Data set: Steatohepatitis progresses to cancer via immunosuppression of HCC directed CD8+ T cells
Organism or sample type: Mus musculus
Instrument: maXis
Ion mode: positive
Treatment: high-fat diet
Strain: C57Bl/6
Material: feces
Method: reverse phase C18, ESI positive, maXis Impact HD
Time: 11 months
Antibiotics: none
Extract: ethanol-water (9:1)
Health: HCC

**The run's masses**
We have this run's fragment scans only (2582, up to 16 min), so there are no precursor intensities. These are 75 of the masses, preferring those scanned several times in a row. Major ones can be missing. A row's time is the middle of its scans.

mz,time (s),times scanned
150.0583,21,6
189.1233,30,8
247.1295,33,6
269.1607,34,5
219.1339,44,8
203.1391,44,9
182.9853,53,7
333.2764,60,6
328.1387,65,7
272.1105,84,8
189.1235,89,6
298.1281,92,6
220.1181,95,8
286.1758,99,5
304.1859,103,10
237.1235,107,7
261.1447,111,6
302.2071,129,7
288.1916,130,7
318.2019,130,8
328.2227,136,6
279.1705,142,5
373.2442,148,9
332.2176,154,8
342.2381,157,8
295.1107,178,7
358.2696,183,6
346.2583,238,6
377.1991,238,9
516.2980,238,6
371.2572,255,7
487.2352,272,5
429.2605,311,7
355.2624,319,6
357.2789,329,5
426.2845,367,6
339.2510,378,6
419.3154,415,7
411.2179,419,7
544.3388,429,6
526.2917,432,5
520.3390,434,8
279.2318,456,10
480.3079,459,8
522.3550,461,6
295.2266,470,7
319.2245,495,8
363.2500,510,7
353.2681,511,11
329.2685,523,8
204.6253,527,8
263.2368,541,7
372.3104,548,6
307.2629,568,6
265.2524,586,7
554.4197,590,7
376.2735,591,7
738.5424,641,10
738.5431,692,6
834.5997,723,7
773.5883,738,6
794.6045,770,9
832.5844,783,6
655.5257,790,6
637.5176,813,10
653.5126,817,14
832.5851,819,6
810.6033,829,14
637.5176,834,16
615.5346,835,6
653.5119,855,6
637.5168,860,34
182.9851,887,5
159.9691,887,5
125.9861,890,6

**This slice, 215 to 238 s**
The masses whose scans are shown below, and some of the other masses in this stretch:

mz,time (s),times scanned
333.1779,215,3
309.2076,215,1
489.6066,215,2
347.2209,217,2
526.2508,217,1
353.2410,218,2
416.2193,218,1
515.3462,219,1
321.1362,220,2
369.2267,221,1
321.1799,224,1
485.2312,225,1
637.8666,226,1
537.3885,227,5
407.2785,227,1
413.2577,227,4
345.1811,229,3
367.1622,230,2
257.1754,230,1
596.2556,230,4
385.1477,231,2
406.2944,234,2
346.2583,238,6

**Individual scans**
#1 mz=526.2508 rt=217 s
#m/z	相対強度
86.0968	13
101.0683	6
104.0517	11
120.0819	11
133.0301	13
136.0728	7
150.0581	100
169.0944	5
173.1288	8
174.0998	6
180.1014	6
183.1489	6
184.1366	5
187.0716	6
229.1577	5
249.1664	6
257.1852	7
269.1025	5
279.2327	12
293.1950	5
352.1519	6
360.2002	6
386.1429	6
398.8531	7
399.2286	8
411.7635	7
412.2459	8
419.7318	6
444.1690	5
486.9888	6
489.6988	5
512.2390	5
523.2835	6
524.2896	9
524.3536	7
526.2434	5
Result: By mass alone: 173.1288 C8H17N2O2+, 86.0968 C5H12N+. No formula scored well. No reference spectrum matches.

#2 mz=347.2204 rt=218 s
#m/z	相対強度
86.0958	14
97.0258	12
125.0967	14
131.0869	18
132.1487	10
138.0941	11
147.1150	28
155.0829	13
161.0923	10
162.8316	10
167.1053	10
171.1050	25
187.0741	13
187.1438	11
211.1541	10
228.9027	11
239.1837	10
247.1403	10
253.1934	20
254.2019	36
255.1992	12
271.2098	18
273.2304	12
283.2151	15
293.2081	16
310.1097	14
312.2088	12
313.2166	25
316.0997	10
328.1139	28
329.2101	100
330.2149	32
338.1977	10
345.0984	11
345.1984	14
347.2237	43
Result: Precursor loses H2O to 329.2101. By mass alone: 86.0958 C5H12N+. No formula scored well. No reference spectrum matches.

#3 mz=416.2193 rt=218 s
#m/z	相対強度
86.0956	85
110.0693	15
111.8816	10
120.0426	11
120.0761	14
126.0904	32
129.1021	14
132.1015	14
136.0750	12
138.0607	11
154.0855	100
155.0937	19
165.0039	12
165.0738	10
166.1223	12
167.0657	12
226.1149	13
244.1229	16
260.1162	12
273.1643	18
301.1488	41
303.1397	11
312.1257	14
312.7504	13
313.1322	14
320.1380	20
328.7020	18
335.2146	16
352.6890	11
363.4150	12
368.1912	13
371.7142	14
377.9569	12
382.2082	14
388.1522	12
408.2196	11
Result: Ion C22H30N3O5+, likely [M+H]+ of C22H29N3O5; structure open. A better scan would help confirm this.
Peak assignments:
  86.0956: C5H12N+
  120.0761: C3H10N3O2+
  126.0904: C7H12NO+
  129.1021: C6H13N2O+
  132.1015: C6H14NO2+
  136.0750: C8H10NO+
  154.0855: C8H12NO2+
  166.1223: C10H16NO+
  167.0657: C4H11N2O5+
  260.1162: C14H16N2O3+•
  273.1643: C21H21+
  312.1257: C21H16N2O+•
  313.1322: C21H17N2O+
  320.1380: C19H18N3O2+

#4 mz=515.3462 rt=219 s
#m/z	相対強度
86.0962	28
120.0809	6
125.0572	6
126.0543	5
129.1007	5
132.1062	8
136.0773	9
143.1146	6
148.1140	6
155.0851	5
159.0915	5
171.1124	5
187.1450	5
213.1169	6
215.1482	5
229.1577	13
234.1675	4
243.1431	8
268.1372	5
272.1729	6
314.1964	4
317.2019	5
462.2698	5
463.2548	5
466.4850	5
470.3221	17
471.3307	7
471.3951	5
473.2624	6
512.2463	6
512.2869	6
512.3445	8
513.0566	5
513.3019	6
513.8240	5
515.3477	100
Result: By mass alone: 171.1124 C8H15N2O2+, 159.0915 C10H11N2+, 155.0851 C12H11+, 120.0809 C8H10N+, 86.0962 C5H12N+. No formula scored well. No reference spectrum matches.

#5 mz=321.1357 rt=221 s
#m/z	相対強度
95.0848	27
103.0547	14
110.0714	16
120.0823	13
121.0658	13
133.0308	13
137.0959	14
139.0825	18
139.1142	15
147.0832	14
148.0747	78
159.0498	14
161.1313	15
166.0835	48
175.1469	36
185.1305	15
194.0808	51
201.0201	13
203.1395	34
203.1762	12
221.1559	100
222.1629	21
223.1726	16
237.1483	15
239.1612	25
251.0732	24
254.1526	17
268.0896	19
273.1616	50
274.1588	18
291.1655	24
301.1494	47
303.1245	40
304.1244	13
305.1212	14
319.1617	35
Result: Precursor loses H2O to 303.1245. By mass alone: 137.0959 C9H13O+, 110.0714 C5H8N3+, 103.0547 C8H7+. No formula scored well. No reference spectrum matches.

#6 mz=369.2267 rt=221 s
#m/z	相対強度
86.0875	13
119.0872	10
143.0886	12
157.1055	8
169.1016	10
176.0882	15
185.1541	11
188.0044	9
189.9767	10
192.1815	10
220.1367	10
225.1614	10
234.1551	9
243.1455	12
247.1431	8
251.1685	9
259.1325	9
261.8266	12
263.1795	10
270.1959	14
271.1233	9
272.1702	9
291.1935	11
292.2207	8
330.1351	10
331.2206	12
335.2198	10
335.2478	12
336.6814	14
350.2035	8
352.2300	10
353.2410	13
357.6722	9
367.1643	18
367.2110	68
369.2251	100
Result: Tentative composition C20H33O6+. Another ion of the same compound would help confirm this.

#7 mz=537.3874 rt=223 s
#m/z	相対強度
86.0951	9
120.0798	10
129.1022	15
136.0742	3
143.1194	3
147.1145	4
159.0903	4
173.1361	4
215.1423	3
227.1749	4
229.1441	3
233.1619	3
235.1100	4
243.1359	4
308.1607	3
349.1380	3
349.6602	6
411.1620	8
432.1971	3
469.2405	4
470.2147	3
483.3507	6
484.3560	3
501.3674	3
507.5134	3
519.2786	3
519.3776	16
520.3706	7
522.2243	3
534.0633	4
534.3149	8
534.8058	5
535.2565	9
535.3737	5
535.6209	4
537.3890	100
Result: Tentative composition C30H53N2O6+. A better scan would help confirm this.

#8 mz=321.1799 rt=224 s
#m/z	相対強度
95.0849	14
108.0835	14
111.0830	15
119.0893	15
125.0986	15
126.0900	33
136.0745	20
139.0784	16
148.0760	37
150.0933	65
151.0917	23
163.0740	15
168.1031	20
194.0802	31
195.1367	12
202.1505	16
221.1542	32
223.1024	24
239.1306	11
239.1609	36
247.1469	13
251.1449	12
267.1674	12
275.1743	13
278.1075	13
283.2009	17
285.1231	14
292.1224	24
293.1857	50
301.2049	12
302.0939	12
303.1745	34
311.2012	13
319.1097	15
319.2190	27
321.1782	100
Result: Precursor loses CO to 293.1857, CH2O2 to 275.1743. By mass alone: 95.0849 C7H11+. No formula scored well. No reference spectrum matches.

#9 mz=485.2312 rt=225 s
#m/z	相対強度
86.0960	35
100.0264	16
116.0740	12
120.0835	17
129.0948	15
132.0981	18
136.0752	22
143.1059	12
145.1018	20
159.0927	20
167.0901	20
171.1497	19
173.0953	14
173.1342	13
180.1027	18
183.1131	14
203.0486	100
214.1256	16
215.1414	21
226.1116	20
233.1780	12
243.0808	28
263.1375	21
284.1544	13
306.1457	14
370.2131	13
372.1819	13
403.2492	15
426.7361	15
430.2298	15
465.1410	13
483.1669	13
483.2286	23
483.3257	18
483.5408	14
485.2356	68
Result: By mass alone: 171.1497 C9H19N2O+, 86.0960 C5H12N+. No formula scored well. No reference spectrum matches.

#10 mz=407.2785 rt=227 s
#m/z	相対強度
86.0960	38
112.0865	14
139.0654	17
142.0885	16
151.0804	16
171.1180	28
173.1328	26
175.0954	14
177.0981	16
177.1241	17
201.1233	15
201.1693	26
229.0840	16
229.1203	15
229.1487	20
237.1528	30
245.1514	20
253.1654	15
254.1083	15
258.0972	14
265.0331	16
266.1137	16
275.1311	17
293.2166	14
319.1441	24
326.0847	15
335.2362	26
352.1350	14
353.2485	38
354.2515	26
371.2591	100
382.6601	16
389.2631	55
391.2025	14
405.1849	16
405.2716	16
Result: By mass alone: 173.1328 C13H17+, 112.0865 C5H10N3+, 86.0960 C5H12N+. No formula scored well. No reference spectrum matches.

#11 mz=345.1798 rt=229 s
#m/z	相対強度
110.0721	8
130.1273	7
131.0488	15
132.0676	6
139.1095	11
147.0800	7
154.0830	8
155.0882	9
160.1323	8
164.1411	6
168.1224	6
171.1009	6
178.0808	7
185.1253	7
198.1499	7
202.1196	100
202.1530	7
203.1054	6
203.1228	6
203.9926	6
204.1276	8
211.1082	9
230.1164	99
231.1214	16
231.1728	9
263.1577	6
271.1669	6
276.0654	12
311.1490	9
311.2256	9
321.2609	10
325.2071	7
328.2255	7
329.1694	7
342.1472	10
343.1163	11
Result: Tentative composition C19H25N2O4+.
Peak assignments:
  131.0488: C9H7O+
  147.0800: C10H11O+
  160.1323: C8H18NO2+
  171.1009: C9H15O3+
  211.1082: C10H15N2O3+
  230.1164: C14H16NO2+

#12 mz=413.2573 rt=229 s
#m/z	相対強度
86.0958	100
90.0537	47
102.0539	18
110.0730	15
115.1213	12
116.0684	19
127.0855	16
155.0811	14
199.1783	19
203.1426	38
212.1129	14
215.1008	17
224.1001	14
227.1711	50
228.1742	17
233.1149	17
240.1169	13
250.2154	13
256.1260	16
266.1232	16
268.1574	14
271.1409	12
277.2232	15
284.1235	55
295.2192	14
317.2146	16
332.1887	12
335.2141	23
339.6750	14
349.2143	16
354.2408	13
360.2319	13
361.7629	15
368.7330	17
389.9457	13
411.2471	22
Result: By mass alone: 155.0811 C7H11N2O2+, 86.0958 C5H12N+. No formula scored well. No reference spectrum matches.

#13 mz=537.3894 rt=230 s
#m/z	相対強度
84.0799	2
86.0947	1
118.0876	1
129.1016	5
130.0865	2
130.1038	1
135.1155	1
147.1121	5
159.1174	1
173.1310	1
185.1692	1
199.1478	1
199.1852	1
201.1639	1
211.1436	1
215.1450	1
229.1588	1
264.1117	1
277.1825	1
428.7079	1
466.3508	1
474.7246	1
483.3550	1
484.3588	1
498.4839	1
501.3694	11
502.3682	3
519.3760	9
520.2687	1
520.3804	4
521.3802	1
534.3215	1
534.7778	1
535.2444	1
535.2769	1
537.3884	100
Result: Ion C30H53N2O6+, likely [M+H]+ of C30H52N2O6; structure open. Likely class: Steroids and steroid derivatives.
Peak assignments:
  84.0799: C5H10N+
  129.1016: C6H13N2O+
  130.0865: C6H12NO2+
  147.1121: C6H15N2O2+
  159.1174: C12H15+
  199.1478: C15H19+
  201.1639: C15H21+
  211.1436: C11H19N2O2+
  229.1588: C16H21O+
  466.3508: C27H48NO5+
  483.3550: C27H49NO6+•
  501.3694: C30H49N2O4+
  537.3884: C30H53N2O6+ (precursor)

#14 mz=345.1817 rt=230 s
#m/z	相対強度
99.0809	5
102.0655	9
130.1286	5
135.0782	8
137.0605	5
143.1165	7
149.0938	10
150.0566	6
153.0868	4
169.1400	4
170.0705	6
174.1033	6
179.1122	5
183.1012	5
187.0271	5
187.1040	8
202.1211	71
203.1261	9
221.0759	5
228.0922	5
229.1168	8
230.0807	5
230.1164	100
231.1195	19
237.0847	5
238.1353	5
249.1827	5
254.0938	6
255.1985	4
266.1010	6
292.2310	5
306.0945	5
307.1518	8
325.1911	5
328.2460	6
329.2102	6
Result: Ion C19H25N2O4+, likely [M+H]+ of C19H24N2O4; structure open. A better scan would help confirm this.
Peak assignments:
  99.0809: C6H11O+
  137.0605: C8H9O2+
  153.0868: C4H13N2O4+
  183.1012: C10H15O3+
  230.0807: C13H12NO3+
  230.1164: C14H16NO2+

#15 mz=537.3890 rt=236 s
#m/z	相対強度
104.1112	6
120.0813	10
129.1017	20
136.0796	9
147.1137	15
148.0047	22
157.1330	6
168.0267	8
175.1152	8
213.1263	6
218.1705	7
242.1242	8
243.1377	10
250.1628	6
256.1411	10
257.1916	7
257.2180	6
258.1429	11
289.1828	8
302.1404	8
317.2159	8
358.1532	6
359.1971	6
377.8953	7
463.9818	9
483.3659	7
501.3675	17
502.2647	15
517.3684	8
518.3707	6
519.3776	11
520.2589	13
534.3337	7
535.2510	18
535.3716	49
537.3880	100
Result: Ion C30H53N2O6+, likely [M+H]+ of C30H52N2O6; structure open.

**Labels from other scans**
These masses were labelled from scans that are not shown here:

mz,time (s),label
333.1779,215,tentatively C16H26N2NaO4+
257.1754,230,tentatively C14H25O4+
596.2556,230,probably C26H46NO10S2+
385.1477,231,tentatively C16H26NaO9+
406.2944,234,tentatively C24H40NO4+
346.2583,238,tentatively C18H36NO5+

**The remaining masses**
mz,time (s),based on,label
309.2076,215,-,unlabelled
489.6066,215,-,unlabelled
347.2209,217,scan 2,unlabelled
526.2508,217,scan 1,unlabelled
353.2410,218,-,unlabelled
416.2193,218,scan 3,probably C22H29N3O5 [M+H]+
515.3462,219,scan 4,unlabelled
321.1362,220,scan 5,unlabelled
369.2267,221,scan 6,tentatively C20H33O6+
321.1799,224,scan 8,unlabelled
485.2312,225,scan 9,unlabelled
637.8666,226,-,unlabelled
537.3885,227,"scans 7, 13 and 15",probably C30H52N2O6 [M+H]+
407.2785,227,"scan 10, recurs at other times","unlabelled (perhaps background, or a peak's tail)"
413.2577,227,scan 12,unlabelled
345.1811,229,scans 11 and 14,probably C19H24N2O4 [M+H]+
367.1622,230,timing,probably [M+Na]+ of the molecule that gives 345.1811 (C19H24N2O4)

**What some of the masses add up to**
- At 229 s, 2 masses probably come from one molecule, C19H24N2O4: 345.1811 [M+H]+ and 367.1622 [M+Na]+.